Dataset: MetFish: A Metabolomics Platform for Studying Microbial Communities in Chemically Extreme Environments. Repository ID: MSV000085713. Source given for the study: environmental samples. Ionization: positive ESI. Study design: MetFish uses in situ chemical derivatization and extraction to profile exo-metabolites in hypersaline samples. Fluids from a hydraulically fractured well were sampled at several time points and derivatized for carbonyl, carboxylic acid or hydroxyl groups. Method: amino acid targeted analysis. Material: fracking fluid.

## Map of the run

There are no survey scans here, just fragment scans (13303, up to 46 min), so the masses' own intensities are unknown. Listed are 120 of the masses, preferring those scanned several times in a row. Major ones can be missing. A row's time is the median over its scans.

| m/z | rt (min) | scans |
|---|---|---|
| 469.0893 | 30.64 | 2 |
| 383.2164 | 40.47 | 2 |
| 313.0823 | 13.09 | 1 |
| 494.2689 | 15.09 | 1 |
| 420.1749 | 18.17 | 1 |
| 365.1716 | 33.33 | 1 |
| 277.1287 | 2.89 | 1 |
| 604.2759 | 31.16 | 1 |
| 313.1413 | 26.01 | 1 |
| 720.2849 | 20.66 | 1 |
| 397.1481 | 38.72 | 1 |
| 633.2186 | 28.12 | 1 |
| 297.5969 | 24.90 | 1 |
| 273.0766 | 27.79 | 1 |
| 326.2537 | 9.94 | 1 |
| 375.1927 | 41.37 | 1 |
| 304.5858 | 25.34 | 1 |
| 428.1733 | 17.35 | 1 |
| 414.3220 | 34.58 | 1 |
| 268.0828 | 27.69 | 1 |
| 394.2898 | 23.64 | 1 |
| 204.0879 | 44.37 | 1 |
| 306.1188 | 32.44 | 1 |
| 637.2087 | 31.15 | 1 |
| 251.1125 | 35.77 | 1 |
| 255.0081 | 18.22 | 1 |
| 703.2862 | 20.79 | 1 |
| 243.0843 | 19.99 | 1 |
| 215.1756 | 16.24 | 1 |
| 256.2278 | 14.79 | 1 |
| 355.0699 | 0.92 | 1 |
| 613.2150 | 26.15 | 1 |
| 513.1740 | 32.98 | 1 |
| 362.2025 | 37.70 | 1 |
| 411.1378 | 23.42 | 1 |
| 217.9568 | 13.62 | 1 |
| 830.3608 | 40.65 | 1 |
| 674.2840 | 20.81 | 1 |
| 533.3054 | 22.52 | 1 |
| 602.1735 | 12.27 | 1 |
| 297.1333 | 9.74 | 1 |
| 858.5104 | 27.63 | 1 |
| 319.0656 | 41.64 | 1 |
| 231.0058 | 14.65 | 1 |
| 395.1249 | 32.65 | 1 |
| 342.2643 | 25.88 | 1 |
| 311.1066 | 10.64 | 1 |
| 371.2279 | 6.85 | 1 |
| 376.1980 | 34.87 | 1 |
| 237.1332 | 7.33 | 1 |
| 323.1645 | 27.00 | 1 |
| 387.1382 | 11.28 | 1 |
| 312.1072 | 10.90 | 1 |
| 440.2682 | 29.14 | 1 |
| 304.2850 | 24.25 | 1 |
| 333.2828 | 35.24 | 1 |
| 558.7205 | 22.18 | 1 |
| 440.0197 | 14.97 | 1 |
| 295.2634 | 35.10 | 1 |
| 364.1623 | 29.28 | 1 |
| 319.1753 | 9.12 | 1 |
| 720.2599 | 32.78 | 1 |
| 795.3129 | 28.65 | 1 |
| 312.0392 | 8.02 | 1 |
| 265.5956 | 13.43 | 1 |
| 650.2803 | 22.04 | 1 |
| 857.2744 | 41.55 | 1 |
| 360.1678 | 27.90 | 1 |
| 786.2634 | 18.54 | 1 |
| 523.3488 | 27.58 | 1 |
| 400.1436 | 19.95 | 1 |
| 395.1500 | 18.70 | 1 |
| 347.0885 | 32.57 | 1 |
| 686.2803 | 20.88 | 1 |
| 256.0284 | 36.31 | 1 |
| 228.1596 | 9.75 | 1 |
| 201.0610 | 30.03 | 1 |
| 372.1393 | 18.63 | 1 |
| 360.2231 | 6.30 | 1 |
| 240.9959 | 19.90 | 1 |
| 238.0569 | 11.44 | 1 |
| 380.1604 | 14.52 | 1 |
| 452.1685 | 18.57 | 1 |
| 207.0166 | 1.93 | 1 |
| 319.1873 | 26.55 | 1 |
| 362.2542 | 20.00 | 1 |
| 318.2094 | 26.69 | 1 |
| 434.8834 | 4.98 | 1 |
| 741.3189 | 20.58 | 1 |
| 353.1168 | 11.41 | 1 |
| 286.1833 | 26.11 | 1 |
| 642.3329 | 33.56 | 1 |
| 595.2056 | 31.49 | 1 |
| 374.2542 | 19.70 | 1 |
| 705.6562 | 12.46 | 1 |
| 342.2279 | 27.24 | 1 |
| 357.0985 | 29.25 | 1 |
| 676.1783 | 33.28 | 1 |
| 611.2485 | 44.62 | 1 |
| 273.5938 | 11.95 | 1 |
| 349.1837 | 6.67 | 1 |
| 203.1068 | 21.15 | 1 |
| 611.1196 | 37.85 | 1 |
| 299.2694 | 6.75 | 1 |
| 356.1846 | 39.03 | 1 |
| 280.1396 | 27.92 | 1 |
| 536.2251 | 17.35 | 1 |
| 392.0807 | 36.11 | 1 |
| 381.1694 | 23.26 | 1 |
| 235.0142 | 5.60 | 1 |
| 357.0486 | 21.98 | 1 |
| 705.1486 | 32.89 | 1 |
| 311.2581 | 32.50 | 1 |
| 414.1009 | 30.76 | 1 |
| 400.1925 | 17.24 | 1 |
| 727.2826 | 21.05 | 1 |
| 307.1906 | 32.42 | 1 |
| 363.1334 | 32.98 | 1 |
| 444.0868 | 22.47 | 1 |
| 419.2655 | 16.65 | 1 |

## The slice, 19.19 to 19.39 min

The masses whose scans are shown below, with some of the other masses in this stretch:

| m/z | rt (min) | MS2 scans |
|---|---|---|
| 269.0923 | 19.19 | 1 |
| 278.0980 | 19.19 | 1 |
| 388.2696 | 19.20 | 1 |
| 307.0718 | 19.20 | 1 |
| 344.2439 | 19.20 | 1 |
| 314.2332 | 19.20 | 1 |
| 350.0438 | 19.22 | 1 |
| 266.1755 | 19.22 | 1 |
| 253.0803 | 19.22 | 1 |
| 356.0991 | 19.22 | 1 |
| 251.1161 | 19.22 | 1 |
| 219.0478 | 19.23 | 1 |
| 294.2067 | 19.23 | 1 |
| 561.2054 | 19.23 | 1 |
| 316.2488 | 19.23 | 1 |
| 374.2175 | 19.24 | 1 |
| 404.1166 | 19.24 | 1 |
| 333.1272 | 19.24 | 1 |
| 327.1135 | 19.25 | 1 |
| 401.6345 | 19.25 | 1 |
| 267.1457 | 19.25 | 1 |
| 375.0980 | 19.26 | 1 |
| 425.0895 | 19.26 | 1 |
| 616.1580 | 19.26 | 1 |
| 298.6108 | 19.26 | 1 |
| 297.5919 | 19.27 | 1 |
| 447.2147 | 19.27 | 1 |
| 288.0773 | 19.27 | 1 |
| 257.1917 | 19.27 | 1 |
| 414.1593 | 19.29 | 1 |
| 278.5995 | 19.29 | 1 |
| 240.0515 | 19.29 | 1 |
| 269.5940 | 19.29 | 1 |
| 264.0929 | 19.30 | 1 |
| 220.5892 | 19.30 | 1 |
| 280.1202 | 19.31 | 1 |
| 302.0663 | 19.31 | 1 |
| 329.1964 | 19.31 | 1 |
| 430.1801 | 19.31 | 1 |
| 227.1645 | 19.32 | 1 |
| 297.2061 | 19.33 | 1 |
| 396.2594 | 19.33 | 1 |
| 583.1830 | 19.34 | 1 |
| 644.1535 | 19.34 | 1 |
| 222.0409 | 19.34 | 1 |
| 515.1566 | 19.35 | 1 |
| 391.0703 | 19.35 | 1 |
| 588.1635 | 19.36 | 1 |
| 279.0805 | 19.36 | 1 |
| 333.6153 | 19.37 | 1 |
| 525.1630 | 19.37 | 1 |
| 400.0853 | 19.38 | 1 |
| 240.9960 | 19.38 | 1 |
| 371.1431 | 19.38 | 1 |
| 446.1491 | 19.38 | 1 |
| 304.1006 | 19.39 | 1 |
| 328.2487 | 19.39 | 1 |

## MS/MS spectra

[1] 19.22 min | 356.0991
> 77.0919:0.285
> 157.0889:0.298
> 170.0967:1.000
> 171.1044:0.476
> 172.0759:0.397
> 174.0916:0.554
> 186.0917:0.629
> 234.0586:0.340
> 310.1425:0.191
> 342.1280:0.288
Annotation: Tentative formulas, best first: C16H22NO4S2+, score 0.22.

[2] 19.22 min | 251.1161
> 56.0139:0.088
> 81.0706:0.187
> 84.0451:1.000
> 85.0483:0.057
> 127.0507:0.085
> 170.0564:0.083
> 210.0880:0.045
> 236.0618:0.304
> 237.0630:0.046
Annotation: Small ions: 170.0564 C6H8N3O3+, 127.0507 C5H7N2O2+, 84.0451 C4H6NO+, 81.0706 C6H9+, 56.0139 C2H2NO+.

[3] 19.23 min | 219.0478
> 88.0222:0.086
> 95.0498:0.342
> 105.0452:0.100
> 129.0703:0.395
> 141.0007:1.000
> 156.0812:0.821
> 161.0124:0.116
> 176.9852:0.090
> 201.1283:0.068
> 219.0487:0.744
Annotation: [M+H]+ of C12H10O2S; best candidate, uncertain: Diphenylsulfone, O=S(=O)(c1ccccc1)c1ccccc1. (p = 0.62). Class: Benzene and substituted derivatives.
Peak formulas, by exact mass:
- 219.0487 = C12H11O2S+ precursor
- 141.0007 = C6H5O2S+ (loss of C6H6)
- 129.0703 = C10H9+ (loss of C2H2O2S)
- 95.0498 = C6H7O+ (loss of C6H4OS)
Possible structures for C12H10O2S [M+H]+ (probability):
- Diphenylsulfone, O=S(=O)(c1ccccc1)c1ccccc1, p=62%
- none of these, p=38%

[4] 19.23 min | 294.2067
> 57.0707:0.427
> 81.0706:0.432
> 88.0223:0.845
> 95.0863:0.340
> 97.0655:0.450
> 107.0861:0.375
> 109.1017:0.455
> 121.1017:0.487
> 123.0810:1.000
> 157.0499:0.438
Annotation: Ion formula C17H28NO3+; adduct and structure open. (p = 0.96).
Peak formulas, by exact mass:
- 123.0810 = C8H11O+ (loss of C9H17NO2)
- 121.1017 = C9H13+ (loss of C8H15NO3)
- 109.1017 = C8H13+ (loss of C9H15NO3)
- 107.0861 = C8H11+ (loss of C9H17NO3)
- 97.0655 = C6H9O+ (loss of C11H19NO2)
- 95.0863 = C7H11+ (loss of C10H17NO3)
- 81.0706 = C6H9+
- 57.0707 = C4H9+

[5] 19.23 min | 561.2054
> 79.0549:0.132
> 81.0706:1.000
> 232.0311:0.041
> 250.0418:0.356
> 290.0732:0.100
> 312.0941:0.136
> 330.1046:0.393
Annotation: Small ions: 81.0706 C6H9+, 79.0549 C6H7+. Tentative formulas, best first: C22H33N4O13+, score 0.09.

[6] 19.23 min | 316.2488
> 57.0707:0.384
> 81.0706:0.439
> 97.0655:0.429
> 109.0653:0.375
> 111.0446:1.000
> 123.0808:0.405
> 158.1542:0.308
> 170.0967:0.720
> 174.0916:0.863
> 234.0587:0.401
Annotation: Best ion formula, uncertain: C17H34NO4+. (p = 0.84).
Peak formulas, by exact mass:
- 158.1542 = C9H20NO+ (loss of C8H14O3)
- 123.0808 = C8H11O+
- 111.0446 = C6H7O2+
- 109.0653 = C7H9O+
- 97.0655 = C6H9O+
- 81.0706 = C6H9+
- 57.0707 = C4H9+

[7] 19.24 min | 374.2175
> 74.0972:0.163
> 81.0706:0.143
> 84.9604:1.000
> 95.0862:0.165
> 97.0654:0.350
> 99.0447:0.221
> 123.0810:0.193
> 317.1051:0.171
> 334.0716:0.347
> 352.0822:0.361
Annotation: Small ions: 123.0810 C8H11O+, 99.0447 C5H7O2+, 97.0654 C6H9O+, 95.0862 C7H11+, 81.0706 C6H9+, 74.0972 C4H12N+.

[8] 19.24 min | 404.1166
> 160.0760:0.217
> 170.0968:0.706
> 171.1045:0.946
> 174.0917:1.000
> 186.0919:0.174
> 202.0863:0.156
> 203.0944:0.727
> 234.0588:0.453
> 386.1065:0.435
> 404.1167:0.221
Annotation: Best ion formula, uncertain: C20H22NO6S+. (p = 0.56).
Peak formulas, by exact mass:
- 404.1167 = C20H22NO6S+ precursor
- 386.1065 = C20H20NO5S+ (loss of H2O)
- 234.0588 = C12H12NO2S+ (loss of C8H10O4)
- 203.0944 = C12H13NO2+•
- 186.0919 = C12H12NO+
- 160.0760 = C10H10NO+

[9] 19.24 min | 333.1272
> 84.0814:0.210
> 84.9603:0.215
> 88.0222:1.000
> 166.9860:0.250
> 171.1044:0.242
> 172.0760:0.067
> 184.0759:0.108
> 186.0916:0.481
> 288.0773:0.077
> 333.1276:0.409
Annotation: C17H21N2O3S+; most likely C17H20N2O3S as [M+H]+. No structure assigned. (p = 0.82).
Peak formulas, by exact mass:
- 333.1276 = C17H21N2O3S+ precursor
- 186.0916 = C12H12NO+ (loss of C5H9NO2S)
- 184.0759 = C12H10NO+ (loss of C5H11NO2S)
- 172.0760 = C11H10NO+ (loss of C6H11NO2S)
- 88.0222 = C3H6NS+
- 84.0814 = C5H10N+

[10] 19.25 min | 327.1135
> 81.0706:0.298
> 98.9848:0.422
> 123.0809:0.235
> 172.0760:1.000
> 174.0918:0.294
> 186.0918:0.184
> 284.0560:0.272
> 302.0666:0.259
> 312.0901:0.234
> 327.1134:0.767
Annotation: Small ions: 123.0809 C8H11O+, 81.0706 C6H9+.

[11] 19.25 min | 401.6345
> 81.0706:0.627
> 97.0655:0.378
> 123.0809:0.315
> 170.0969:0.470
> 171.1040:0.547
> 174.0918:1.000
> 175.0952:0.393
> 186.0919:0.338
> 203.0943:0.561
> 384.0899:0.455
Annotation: Small ions: 123.0809 C8H11O+, 97.0655 C6H9O+, 81.0706 C6H9+.

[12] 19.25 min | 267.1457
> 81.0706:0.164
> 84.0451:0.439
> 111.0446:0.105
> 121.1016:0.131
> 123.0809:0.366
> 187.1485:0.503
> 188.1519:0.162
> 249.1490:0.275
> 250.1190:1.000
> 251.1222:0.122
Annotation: Precursor loses NH3 to 250.1190. Small ions: 123.0809 C8H11O+, 121.1016 C9H13+, 84.0451 C4H6NO+, 81.0706 C6H9+.

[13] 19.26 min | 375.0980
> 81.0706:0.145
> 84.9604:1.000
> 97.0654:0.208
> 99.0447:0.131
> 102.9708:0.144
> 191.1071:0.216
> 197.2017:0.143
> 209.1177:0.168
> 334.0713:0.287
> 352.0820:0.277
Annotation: Small ions: 99.0447 C5H7O2+, 97.0654 C6H9O+, 81.0706 C6H9+.

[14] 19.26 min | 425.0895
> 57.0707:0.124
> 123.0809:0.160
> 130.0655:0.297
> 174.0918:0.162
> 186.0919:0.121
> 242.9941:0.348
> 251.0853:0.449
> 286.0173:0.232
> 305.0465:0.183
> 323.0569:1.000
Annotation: Small ions: 130.0655 C9H8N+, 123.0809 C8H11O+, 57.0707 C4H9+.

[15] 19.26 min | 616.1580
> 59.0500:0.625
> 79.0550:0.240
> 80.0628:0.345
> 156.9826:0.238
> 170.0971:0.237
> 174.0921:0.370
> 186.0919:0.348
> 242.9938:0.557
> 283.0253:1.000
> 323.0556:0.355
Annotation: Small ions: 79.0550 C6H7+, 59.0500 C3H7O+.

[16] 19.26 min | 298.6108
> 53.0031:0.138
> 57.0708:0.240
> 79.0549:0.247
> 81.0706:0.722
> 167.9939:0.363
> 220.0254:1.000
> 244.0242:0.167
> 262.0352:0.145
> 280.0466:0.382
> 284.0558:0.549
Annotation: Small ions: 81.0706 C6H9+, 79.0549 C6H7+, 57.0708 C4H9+.

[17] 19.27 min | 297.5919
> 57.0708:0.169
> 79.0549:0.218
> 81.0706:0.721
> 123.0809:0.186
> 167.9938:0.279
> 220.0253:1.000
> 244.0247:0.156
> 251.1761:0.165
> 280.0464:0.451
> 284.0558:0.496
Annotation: Small ions: 81.0706 C6H9+, 79.0549 C6H7+, 57.0708 C4H9+.

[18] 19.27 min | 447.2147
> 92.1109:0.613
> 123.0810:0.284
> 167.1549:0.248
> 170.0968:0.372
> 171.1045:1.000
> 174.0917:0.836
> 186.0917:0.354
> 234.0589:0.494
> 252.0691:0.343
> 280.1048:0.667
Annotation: Small ions: 167.1549 C10H19N2+, 123.0810 C8H11O+. Tentative formulas, best first: C19H32N6NaO3S+, score 0.17.

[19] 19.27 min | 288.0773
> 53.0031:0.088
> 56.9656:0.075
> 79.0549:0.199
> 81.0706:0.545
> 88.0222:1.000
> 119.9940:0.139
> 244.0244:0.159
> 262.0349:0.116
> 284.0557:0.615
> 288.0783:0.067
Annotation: Small ions: 81.0706 C6H9+, 79.0549 C6H7+.

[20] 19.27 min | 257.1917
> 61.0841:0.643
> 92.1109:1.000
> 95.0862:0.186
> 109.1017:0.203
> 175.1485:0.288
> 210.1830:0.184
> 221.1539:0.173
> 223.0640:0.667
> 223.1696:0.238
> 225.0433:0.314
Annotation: Small ions: 109.1017 C8H13+, 95.0862 C7H11+.

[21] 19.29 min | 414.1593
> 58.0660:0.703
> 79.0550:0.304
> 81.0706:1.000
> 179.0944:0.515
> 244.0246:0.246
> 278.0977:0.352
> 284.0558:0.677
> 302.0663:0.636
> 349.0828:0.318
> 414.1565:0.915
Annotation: Small ions: 81.0706 C6H9+, 79.0550 C6H7+, 58.0660 C3H8N+.

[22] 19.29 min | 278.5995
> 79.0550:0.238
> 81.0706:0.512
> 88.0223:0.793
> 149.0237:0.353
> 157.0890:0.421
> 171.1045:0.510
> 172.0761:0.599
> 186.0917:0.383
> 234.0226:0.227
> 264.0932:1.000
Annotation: No annotation.

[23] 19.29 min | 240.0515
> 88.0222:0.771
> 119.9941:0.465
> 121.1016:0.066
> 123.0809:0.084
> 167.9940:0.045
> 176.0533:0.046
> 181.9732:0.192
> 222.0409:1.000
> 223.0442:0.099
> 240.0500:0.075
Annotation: Best ion formula, uncertain: C11H14NOS2+. (p = 0.82).
Peak formulas, by exact mass:
- 240.0500 = C11H14NOS2+ precursor
- 222.0409 = C11H12NS2+ (loss of H2O)
- 181.9732 = C7H4NOS2+ (loss of C4H10)
- 176.0533 = C10H10NS+ (loss of CH4OS)
- 167.9940 = C7H6NS2+ (loss of C4H8O)
- 123.0809 = C8H11O+ (loss of C3H3NS2)
- 121.1016 = C9H13+ (loss of C2HNOS2)
- 119.9941 = C3H6NS2+ (loss of C8H8O)
- 88.0222 = C3H6NS+ (loss of C8H8OS)
Possible structures for C11H13NOS2 [M+H]+ (probability):
- phenacyl N,N-dimethylcarbamodithioate, CN(C)C(=S)SCC(=O)c1ccccc1, p=19%
- 3-ethyl-4-hydroxy-4-phenyl-1,3-thiazolidine-2-thione, CCN1C(=S)SCC1(O)c1ccccc1, p=9%
- none of these, p=72%

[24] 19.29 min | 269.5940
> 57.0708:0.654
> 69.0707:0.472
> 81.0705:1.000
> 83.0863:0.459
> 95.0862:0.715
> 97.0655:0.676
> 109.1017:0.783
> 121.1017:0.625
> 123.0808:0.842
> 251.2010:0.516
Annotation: Small ions: 69.0707 C5H9+, 57.0708 C4H9+.

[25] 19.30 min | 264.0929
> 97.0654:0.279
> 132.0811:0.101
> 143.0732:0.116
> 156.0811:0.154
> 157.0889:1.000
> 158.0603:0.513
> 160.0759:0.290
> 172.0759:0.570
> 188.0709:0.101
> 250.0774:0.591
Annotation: Not annotated.

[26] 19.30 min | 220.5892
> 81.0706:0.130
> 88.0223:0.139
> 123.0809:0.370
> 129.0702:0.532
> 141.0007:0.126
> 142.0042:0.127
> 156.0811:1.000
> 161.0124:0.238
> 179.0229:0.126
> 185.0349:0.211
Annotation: No annotation.

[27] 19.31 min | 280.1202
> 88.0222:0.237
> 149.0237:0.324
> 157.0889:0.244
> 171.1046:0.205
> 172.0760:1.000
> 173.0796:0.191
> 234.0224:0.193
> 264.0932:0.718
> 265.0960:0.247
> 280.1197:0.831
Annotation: Unknown.

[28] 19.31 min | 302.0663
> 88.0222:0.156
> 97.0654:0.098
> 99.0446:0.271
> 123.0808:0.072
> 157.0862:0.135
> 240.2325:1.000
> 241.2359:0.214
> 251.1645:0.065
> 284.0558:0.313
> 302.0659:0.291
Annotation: Precursor loses H2O to 284.0558. Small ions: 99.0446 C5H7O2+, 97.0654 C6H9O+.

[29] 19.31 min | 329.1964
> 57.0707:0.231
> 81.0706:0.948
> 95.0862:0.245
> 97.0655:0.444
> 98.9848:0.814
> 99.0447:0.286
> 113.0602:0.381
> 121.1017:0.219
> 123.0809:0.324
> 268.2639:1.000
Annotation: Best ion formula, uncertain: C17H29O6+. (p = 0.52).
Peak formulas, by exact mass:
- 123.0809 = C8H11O+
- 121.1017 = C9H13+
- 113.0602 = C6H9O2+
- 99.0447 = C5H7O2+
- 97.0655 = C6H9O+
- 95.0862 = C7H11+
- 81.0706 = C6H9+
- 57.0707 = C4H9+

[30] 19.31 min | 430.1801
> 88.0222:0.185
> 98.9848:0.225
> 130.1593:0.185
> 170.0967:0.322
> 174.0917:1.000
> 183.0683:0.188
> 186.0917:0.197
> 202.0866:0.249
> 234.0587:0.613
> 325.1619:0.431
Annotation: Tentative formulas, best first: C22H28N3O4S+, score 0.75. If right, neutral C22H27N3O4S, [M+H]+. Assuming C22H28N3O4S+: assigned ions: 234.0587 C12H12NO2S+, 202.0866 C12H12NO2+, 186.0917 C12H12NO+, 130.1593 C8H20N+, 88.0222 C3H6NS+.

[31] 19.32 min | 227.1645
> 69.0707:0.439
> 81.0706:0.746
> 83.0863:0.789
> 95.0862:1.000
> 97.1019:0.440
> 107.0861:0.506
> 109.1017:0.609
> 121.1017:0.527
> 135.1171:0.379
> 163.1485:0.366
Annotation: Ion formula C13H23O3+; adduct and structure open. (p = 1.00).
Peak formulas, by exact mass:
- 163.1485 = C12H19+ (loss of CH2O2 + H2O)
- 135.1171 = C10H15+ (loss of C3H8O3)
- 121.1017 = C9H13+ (loss of C4H10O3)
- 109.1017 = C8H13+ (loss of C5H10O3)
- 107.0861 = C8H11+ (loss of C5H12O3)
- 97.1019 = C7H13+ (loss of C6H10O3)
- 95.0862 = C7H11+ (loss of C6H12O3)
- 83.0863 = C6H11+ (loss of C7H12O3)
- 81.0706 = C6H9+ (loss of C7H14O3)
- 69.0707 = C5H9+ (loss of C8H14O3)

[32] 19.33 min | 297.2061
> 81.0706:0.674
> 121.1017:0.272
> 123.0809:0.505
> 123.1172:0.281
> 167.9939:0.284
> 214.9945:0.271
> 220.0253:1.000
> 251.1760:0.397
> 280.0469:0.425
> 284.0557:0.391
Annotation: Best ion formula, uncertain: C17H29O4+. (p = 0.78).
Peak formulas, by exact mass:
- 123.1172 = C9H15+ (loss of C8H14O4)
- 123.0809 = C8H11O+ (loss of C9H18O3)
- 121.1017 = C9H13+ (loss of C8H16O4)
- 81.0706 = C6H9+
Possible structures for C17H28O4 [M+H]+ (probability):
- 10-Deoxymethynolide, CCC1OC(=O)C(C)C(O)C(C)CC(C)C(=O)C=CC1C, p=20%
- C=CC(C)(O)CC(O)C=C(C)CC(C=C(C)C)OC(C)=O, p=6%
- 5,6-Dihydrocineromycin B, CC1=CCCC(C)C(C)OC(=O)C=CC(C)(O)CCC1O, p=4%
- none of these, p=70%

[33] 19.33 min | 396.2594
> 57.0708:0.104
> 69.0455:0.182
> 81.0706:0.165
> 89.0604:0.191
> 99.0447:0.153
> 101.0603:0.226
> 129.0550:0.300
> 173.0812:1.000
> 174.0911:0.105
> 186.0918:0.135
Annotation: Best ion formula, uncertain: C18H38NO8+. (p = 0.77).
Peak formulas, by exact mass:
- 186.0918 = C12H12NO+
- 173.0812 = C8H13O4+
- 129.0550 = C6H9O3+
- 101.0603 = C5H9O2+
- 99.0447 = C5H7O2+
- 89.0604 = C4H9O2+
- 81.0706 = C6H9+
- 57.0708 = C4H9+

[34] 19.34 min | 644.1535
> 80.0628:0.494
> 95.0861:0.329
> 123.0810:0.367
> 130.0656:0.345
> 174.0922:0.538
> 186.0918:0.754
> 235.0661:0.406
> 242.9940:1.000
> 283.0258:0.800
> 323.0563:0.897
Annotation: Small ions: 130.0656 C9H8N+, 123.0810 C8H11O+, 95.0861 C7H11+.

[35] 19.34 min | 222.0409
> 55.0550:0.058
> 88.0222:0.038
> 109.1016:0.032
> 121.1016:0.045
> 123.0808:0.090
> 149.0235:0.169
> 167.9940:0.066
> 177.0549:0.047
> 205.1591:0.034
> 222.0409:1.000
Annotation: Ion formula C11H12NS2+; adduct and structure open. Another ion of the same compound would help confirm this.

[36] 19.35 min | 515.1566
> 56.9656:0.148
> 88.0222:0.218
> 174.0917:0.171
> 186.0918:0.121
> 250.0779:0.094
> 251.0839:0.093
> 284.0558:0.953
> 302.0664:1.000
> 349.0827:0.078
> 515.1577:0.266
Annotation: Unassigned.

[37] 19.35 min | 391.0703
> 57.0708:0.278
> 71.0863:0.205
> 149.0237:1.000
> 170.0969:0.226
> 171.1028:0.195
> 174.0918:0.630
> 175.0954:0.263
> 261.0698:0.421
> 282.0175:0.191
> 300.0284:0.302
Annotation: Small ions: 71.0863 C5H11+, 57.0708 C4H9+.

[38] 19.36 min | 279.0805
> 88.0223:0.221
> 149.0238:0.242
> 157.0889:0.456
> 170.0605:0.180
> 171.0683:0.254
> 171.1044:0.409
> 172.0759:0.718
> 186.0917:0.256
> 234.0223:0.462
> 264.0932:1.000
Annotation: Precursor loses C2H7N to 234.0223.

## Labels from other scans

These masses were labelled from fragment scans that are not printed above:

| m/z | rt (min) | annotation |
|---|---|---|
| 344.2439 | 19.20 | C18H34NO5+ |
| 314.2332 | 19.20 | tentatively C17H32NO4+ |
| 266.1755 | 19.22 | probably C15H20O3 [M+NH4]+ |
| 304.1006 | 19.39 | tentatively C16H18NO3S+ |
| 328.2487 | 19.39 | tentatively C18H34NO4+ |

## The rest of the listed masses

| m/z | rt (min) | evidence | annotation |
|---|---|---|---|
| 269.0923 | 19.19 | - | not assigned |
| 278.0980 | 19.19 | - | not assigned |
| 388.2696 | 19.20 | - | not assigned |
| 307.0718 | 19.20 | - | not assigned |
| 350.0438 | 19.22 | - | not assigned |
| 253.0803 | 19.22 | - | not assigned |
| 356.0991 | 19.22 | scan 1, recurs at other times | not assigned (perhaps background, or a peak's tail) |
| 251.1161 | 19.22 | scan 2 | not assigned |
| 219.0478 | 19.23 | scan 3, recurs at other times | tentatively Diphenylsulfone, C12H10O2S [M+H]+, usually a lab contaminant (perhaps background, or a peak's tail) |
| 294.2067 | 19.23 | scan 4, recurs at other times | C17H28NO3+ (perhaps background, or a peak's tail) |
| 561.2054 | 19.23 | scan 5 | not assigned |
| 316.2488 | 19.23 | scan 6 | tentatively C17H34NO4+ |
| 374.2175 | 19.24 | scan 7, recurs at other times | not assigned (perhaps background, or a peak's tail) |
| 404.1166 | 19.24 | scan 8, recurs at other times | tentatively C20H22NO6S+ (perhaps background, or a peak's tail) |
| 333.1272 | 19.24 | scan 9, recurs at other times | probably C17H20N2O3S [M+H]+ (perhaps background, or a peak's tail) |
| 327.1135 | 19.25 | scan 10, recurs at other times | not assigned (perhaps background, or a peak's tail) |
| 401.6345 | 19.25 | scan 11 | not assigned |
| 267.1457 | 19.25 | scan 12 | not assigned |
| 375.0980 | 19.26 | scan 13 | not assigned |
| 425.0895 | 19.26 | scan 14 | not assigned |
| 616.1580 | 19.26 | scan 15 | not assigned |
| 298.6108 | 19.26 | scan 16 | not assigned |
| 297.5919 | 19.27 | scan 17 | not assigned |
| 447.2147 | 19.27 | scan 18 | not assigned |
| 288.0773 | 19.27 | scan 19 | not assigned |
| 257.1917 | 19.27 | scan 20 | not assigned |
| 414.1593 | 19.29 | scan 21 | not assigned |
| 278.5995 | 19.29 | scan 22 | not assigned |
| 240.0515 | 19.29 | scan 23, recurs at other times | tentatively C11H14NOS2+ (perhaps background, or a peak's tail) |
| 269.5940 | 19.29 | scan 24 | not assigned |
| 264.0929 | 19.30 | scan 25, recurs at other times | not assigned (perhaps background, or a peak's tail) |
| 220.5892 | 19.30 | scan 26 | not assigned |
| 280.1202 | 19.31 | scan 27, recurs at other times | not assigned (perhaps background, or a peak's tail) |
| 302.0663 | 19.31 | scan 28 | not assigned |
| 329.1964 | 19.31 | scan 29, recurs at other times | tentatively C17H29O6+ (perhaps background, or a peak's tail) |
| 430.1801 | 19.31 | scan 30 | not assigned |
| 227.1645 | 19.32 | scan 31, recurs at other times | C13H23O3+ (perhaps background, or a peak's tail) |
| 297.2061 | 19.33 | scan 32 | tentatively C17H29O4+ |
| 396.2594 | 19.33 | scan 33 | tentatively C18H38NO8+ |
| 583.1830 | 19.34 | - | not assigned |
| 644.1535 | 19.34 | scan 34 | not assigned |
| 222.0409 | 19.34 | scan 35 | probably C11H12NS2+ |
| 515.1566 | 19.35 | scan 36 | not assigned |
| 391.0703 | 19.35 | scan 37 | not assigned |
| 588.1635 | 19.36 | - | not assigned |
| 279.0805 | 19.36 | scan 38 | not assigned |
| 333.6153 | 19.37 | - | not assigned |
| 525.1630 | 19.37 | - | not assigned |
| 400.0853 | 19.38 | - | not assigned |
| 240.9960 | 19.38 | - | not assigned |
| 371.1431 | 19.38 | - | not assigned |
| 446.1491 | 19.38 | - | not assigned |